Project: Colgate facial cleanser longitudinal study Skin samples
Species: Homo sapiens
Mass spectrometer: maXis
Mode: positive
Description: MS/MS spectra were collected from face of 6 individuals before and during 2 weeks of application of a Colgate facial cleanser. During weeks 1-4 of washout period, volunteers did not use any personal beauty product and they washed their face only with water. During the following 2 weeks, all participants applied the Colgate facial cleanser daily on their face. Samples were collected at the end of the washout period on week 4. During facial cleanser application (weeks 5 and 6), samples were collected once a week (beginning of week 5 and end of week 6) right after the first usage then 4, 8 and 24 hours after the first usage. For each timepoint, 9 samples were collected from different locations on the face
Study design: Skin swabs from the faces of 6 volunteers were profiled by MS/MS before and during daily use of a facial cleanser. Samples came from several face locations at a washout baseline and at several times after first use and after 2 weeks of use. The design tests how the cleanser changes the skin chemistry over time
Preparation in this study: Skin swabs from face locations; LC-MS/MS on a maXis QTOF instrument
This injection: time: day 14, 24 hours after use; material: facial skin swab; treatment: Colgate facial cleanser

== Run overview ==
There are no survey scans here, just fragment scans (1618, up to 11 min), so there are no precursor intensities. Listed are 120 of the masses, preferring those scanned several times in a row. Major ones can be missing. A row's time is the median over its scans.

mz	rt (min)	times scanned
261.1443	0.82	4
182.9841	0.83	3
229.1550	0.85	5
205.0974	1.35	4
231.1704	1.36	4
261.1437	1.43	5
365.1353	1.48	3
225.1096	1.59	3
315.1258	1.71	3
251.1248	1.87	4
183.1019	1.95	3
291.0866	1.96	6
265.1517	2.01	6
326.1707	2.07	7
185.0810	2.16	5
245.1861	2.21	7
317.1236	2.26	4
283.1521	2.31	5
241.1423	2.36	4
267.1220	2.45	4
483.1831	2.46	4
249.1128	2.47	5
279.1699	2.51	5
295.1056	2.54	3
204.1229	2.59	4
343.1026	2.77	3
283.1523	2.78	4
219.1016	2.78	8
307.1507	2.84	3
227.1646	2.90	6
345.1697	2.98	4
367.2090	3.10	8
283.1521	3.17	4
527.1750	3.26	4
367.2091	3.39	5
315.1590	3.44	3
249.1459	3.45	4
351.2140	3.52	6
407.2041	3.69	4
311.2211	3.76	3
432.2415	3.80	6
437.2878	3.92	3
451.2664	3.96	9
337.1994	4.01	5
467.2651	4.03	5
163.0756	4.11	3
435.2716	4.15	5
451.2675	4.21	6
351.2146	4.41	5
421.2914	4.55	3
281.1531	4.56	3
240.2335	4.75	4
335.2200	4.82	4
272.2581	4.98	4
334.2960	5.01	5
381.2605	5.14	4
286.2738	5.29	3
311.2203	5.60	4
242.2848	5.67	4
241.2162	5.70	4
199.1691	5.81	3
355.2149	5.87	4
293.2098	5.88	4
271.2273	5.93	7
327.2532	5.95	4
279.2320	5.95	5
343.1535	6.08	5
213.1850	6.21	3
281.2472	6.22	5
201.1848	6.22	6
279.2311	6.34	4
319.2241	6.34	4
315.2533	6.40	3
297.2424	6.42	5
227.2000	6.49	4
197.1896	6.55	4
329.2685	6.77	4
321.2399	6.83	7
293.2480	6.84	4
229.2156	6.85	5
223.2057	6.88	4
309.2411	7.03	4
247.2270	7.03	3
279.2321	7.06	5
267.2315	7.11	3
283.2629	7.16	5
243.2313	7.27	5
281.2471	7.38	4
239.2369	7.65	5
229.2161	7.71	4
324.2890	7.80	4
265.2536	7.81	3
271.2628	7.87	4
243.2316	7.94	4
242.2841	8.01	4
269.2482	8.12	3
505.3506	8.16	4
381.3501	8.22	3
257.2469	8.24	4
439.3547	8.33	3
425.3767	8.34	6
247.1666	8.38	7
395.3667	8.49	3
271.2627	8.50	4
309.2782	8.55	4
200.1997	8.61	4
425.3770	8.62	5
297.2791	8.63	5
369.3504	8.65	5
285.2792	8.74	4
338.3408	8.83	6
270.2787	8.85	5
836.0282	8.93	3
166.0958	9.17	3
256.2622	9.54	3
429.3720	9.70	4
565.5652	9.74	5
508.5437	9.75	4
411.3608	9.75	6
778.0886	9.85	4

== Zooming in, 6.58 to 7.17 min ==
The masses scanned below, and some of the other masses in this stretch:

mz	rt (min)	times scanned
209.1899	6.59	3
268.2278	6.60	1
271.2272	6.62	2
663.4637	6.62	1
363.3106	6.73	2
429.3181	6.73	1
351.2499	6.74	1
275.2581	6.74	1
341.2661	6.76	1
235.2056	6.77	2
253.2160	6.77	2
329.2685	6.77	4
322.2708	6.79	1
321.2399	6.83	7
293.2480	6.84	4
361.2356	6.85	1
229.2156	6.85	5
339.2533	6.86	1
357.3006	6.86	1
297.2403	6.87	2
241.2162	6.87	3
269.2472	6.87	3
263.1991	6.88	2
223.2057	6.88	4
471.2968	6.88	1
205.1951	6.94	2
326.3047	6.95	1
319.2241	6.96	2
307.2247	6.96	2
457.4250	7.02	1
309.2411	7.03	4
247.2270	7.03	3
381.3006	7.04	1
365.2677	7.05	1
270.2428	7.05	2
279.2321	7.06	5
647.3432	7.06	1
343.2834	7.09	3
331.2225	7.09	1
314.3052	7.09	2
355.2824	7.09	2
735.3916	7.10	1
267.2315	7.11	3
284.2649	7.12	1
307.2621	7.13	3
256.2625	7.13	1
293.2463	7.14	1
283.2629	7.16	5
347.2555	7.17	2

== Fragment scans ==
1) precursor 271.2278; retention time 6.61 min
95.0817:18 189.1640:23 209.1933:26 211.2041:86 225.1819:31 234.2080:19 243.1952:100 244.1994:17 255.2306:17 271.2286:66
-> Neutral losses: C2H4 to 243.1952.

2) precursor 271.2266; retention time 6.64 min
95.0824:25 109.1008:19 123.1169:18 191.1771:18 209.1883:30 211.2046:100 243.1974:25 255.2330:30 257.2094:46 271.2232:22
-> Ion C16H31O3+, likely [M+H]+ of C16H30O3; structure open.
Peaks:
- 109.1008 C8H13+
- 123.1169 C9H15+
- 209.1883 C14H25O+ loss of C2H6O2
- 211.2046 C14H27O+ loss of C2H4O2
- 257.2094 C15H29O3+ loss of CH2
- 271.2232 precursor

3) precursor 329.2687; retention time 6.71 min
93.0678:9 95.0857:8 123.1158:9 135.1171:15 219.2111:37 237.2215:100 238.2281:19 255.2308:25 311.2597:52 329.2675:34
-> Probably MG 16:1, C19H36O4, as [M+H]+.
Peaks:
- 95.0857 C7H11+
- 123.1158 C9H15+
- 135.1171 C10H15+
- 219.2111 C16H27+
- 237.2215 C16H29O+ loss of C3H8O3
- 255.2308 C16H31O2+ loss of C3H6O2
- 311.2597 C19H35O3+ loss of H2O
- 329.2675 precursor

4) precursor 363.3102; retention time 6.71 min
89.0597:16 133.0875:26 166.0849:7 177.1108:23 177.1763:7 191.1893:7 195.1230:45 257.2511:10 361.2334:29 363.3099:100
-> Likely 3,6,9,12-Tetraoxatetracosan-1-ol, CCCCCCCCCCCCOCCOCCOCCOCCO or a close isomer (C20H42O5, [M+H]+).

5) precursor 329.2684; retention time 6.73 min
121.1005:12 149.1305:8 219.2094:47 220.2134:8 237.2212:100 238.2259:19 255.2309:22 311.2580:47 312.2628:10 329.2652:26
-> Probably MG 16:1, C19H36O4, as [M+H]+.
Peaks:
- 121.1005 C9H13+
- 219.2094 C16H27+
- 237.2212 C16H29O+ loss of C3H8O3
- 255.2309 C16H31O2+ loss of C3H6O2
- 311.2580 C19H35O3+ loss of H2O
- 329.2652 precursor

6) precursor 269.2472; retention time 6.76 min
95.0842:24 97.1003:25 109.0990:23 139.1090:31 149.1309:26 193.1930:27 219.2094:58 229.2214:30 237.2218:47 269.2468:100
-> Ion C17H33O2+, likely [M+H]+ of C17H32O2; structure open. Some main peaks are unassigned, so the spectrum may be mixed.

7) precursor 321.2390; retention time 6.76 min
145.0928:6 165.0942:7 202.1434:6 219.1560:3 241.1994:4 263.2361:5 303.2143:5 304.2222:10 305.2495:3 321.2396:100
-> Ion formula C18H34NaO3+; adduct and structure open. This ion alone may not settle the call.

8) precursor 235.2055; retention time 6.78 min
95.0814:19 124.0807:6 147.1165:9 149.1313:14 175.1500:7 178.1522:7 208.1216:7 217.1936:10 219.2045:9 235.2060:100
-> Best ion formula, uncertain: C16H27O+.

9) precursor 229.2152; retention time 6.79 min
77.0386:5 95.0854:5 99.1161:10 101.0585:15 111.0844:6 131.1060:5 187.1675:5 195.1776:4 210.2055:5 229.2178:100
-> Neutral losses: C3H6 to 187.1675. Small ions: 99.1161 C7H15+.

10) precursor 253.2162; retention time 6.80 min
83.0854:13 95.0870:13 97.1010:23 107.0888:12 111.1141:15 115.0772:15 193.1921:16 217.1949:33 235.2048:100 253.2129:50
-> Neutral losses: H2O to 235.2048, 2 H2O to 217.1949. Candidate ion formulas, none certain: C16H29O2+, score 0.92. If right, neutral C16H28O2, [M+H]+. Under C16H29O2+: assigned ions: 235.2048 C16H27O+, 217.1949 C16H25+, 97.1010 C7H13+, 83.0854 C6H11+.

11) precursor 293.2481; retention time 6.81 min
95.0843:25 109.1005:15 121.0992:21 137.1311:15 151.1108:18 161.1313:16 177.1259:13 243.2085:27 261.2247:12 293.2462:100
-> Ion formula C19H33O2+; adduct and structure open. Likely class: Fatty Acyls.
Peaks:
- 95.0843 C7H11+
- 109.1005 C8H13+
- 137.1311 C10H17+
- 151.1108 C10H15O+
- 161.1313 C12H17+
- 177.1259 C12H17O+
- 243.2085 C18H27+
- 293.2462 precursor

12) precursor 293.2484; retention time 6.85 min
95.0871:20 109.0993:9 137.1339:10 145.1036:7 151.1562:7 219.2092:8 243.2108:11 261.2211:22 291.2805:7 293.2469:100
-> Best ion formula, uncertain: C19H33O2+.

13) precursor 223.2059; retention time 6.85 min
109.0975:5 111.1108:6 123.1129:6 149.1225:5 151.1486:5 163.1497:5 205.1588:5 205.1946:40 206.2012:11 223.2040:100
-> Tentatively Guaiol(-), CC1CCC(C(C)(C)O)CC2=C1CCC2C (C15H26O, [M+H]+).
Structure candidates for C15H26O [M+H]+, most likely first:
- Guaiol(-), CC1CCC(C(C)(C)O)CC2=C1CCC2C: 61%
- 3-methyl-5-(2,6,6-trimethylcyclohexen-1-yl)pent-2-en-1-ol, CC(=CCO)CCC1=C(C)CCCC1(C)C: 4%
- Junicedranol, CC1(C)CCCC2(C)C3(C)CCC12CC3O: 4%
- other: 31%
Peaks:
- 151.1486 C11H19+ loss of C4H8O
- 205.1946 C15H25+ loss of H2O
- 223.2040 precursor

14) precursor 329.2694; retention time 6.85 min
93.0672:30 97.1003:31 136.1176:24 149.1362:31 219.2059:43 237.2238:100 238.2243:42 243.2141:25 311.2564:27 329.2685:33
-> Best ion formula, uncertain: C19H37O4+. Some main peaks are unassigned, so the spectrum may be mixed.

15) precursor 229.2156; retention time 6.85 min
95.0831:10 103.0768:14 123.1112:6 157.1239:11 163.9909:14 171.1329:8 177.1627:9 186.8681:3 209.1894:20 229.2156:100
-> Ion C14H29O2+, likely [M+H]+ of C14H28O2; structure open.

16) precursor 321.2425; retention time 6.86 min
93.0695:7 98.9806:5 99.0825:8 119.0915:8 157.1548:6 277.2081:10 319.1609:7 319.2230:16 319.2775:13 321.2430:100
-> Ion formula C20H33O3+; adduct and structure open.

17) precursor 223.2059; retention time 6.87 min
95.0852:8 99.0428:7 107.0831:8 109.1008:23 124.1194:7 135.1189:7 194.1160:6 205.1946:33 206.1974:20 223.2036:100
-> Ion formula C15H27O+; adduct and structure open. A better scan would help confirm this.

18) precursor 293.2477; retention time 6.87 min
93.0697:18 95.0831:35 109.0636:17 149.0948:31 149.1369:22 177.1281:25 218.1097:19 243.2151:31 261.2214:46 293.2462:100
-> Tentatively the lipid FA 18:3 methyl ester (C19H32O2, [M+H]+).

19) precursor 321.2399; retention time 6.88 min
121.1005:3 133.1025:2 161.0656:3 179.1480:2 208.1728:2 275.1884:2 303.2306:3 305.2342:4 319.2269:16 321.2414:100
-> Ion formula C20H33O3+; adduct and structure open. A better scan would help confirm this.

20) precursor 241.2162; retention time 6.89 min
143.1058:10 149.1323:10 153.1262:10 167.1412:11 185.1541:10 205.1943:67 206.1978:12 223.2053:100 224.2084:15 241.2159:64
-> Ion C15H29O2+, likely [M+H]+ of C15H28O2; structure open.
Peaks:
- 143.1058 C8H15O2+ loss of C7H14
- 153.1262 C10H17O+ loss of C5H12O
- 185.1541 C11H21O2+ loss of C4H8
- 205.1943 C15H25+ loss of 2 H2O
- 223.2053 C15H27O+ loss of H2O
- 241.2159 precursor

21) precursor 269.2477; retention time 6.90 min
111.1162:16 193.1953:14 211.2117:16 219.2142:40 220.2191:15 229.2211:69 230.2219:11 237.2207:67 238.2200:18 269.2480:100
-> Ion formula C17H33O2+; adduct and structure open.

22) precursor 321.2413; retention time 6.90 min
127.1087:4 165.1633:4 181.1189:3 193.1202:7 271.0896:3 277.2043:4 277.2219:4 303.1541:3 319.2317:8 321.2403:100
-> Ion formula C20H33O3+; adduct and structure open. A better scan would help confirm this.

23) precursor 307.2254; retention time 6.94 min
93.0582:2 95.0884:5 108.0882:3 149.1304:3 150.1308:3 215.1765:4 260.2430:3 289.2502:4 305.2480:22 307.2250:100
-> Best ion formula, uncertain: C19H31O3+. A better scan would help confirm this.

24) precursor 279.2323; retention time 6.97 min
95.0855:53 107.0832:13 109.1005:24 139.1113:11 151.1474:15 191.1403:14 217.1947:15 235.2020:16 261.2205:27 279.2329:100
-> Ion formula C18H31O2+; adduct and structure open.

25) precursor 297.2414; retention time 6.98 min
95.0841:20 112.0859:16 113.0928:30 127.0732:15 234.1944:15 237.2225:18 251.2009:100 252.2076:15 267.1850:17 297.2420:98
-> Best ion formula, uncertain: C18H33O3+.

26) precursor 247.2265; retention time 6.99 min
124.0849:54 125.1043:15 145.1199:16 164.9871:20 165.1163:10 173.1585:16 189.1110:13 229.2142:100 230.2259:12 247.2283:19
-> Best ion formula, uncertain: C14H31O3+.

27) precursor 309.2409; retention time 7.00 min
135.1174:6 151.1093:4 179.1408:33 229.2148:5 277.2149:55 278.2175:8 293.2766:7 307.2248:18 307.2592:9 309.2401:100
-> Best ion formula, uncertain: C19H33O3+.

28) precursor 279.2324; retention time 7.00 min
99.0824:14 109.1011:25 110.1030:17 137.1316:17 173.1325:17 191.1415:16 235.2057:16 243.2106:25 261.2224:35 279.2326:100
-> Ion formula C18H31O2+; adduct and structure open.

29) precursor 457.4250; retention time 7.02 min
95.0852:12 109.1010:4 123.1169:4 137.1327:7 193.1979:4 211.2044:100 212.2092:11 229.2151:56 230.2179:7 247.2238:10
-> Ion formula C28H57O4+; adduct and structure open.
Peaks:
- 95.0852 C7H11+
- 109.1010 C8H13+
- 137.1327 C10H17+
- 211.2044 C14H27O+
- 229.2151 C14H29O2+

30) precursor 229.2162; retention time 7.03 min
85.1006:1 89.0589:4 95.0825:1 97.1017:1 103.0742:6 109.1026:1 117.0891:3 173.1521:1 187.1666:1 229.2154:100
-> Ion C14H29O2+, likely [M+H]+ of C14H28O2; structure open. Likely class: Fatty Acyls. A better scan would help confirm this.
Peaks:
- 85.1006 C6H13+
- 97.1017 C7H13+
- 103.0742 C5H11O2+
- 173.1521 C10H21O2+ loss of C4H8
- 229.2154 precursor

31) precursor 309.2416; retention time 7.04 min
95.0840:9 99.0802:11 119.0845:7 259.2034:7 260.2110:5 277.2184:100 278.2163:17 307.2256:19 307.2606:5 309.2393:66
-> Ion formula C19H33O3+; adduct and structure open. A better scan would help confirm this.

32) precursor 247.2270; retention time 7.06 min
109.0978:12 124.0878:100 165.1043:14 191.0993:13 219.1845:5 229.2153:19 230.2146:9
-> Best ion formula, uncertain: C14H31O3+. A better scan would help confirm this.

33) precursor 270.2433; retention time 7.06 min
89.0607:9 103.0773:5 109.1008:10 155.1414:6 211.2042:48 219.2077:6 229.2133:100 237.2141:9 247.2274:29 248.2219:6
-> Ion formula C16H32NO2+; adduct and structure open. A better scan would help confirm this. Some main peaks are unassigned, so the spectrum may be mixed.

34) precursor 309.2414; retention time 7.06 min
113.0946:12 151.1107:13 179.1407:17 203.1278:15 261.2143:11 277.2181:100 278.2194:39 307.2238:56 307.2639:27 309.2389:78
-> No annotation.

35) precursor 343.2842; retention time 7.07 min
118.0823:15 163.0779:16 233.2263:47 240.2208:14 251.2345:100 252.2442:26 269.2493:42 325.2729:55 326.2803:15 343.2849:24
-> Tentatively the lipid MG 17:1 (C20H38O4, [M+H]+). A better scan would help confirm this.
Peaks:
- 233.2263 C17H29+
- 251.2345 C17H31O+ loss of C3H8O3
- 325.2729 C20H37O3+ loss of H2O
- 343.2849 precursor

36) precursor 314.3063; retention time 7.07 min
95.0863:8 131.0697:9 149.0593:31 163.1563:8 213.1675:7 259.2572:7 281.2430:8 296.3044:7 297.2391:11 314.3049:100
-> Ion formula C19H40NO2+; adduct and structure open. A better scan would help confirm this.

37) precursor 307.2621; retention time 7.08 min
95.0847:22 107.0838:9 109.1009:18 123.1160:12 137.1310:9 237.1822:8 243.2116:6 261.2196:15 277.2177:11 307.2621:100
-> Tentatively the lipid FA 18:3 ethyl ester (C20H34O2, [M+H]+).
Peaks:
- 95.0847 C7H11+
- 109.1009 C8H13+
- 123.1160 C9H15+
- 137.1310 C10H17+
- 243.2116 C18H27+
- 261.2196 C18H29O+ loss of C2H6O
- 277.2177 C18H29O2+ loss of C2H6
- 307.2621 precursor

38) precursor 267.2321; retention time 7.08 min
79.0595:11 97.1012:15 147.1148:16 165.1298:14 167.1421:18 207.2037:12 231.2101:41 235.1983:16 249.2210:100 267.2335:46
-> Ion C17H31O2+, likely [M+H]+ of C17H30O2; structure open.
Peaks:
- 97.1012 C7H13+
- 167.1421 C11H19O+
- 231.2101 C17H27+ loss of 2 H2O
- 249.2210 C17H29O+ loss of H2O
- 267.2335 precursor

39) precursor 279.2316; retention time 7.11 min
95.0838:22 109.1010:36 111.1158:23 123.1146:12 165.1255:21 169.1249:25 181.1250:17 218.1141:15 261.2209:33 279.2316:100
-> Tentatively the lipid FA 18:3 (C18H30O2, [M+H]+).

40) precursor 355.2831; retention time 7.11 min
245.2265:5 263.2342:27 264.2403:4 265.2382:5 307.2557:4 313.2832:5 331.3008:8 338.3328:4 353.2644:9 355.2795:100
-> Unknown.

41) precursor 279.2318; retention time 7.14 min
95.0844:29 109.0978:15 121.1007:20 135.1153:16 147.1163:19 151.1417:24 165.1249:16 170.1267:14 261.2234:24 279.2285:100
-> Small ions: 147.1163 C11H15+, 121.1007 C9H13+.

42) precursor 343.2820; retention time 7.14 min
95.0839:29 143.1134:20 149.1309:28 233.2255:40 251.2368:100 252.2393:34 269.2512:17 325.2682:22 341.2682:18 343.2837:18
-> Tentatively the lipid MG 17:1 (C20H38O4, [M+H]+).

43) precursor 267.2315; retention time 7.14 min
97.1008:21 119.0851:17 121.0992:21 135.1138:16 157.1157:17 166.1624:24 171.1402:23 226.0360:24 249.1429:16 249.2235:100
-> Ion formula C17H31O2+; adduct and structure open.

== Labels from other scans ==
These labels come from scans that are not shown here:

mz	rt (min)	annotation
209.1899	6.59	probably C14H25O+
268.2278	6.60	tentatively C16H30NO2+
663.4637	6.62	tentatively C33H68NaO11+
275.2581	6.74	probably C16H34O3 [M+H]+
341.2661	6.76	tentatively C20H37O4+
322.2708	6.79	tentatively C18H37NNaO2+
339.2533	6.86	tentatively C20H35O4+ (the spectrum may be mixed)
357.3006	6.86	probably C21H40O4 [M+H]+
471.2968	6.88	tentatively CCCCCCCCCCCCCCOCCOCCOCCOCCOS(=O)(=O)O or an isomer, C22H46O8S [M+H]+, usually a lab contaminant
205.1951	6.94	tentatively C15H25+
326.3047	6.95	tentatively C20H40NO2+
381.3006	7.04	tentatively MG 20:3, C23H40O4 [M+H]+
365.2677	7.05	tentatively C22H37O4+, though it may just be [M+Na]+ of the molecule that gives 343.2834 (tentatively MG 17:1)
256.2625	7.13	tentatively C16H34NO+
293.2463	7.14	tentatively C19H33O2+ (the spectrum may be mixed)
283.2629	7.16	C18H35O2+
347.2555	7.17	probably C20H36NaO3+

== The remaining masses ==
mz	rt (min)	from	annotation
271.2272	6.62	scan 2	probably C16H30O3 [M+H]+
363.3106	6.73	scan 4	likely 3,6,9,12-Tetraoxatetracosan-1-ol or an isomer, C20H42O5 [M+H]+, usually a lab contaminant
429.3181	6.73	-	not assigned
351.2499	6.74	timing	probably [M+Na]+ of the molecule that gives 329.2685 (likely MG 16:1)
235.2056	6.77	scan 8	tentatively C16H27O+
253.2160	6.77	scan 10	not assigned
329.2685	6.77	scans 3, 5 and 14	likely MG 16:1, C19H36O4 [M+H]+
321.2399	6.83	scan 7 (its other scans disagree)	probably C18H34NaO3+
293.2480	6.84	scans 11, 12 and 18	tentatively FA 18:3 methyl ester, C19H32O2 [M+H]+
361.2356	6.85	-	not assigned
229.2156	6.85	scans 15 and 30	probably C14H28O2 [M+H]+
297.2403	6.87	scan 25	tentatively C18H33O3+
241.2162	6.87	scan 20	probably C15H28O2 [M+H]+
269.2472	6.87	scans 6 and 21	probably C17H32O2 [M+H]+ (the spectrum may be mixed)
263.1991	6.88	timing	probably [M+Na]+ of the molecule that gives 241.2162 (C15H28O2)
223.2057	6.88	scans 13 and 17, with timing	tentatively Guaiol(-), C15H26O [M+H]+, though it may just be [M+H-H2O]+ of the molecule that gives 241.2162 (C15H28O2)
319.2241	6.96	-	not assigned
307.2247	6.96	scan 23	tentatively C19H31O3+
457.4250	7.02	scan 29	C28H57O4+
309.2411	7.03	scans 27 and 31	tentatively C19H33O3+
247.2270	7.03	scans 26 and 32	tentatively C14H31O3+
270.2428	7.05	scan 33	probably C16H32NO2+ (the spectrum may be mixed)
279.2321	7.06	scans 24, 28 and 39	tentatively FA 18:3, C18H30O2 [M+H]+
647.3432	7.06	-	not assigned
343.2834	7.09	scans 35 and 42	tentatively MG 17:1, C20H38O4 [M+H]+
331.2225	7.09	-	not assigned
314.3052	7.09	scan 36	probably C19H40NO2+
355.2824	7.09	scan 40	not assigned
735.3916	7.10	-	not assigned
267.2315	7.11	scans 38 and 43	probably C17H30O2 [M+H]+
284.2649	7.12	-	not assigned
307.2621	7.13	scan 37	tentatively FA 18:3 ethyl ester, C20H34O2 [M+H]+

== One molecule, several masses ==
- At 6.77 min, 2 masses probably come from one molecule, likely MG 16:1 (C19H36O4): 329.2685 [M+H]+ and 351.2499 [M+Na]+.
- At 6.87 min, 2 masses probably come from one molecule, C15H28O2: 241.2162 [M+H]+ and 263.1991 [M+Na]+.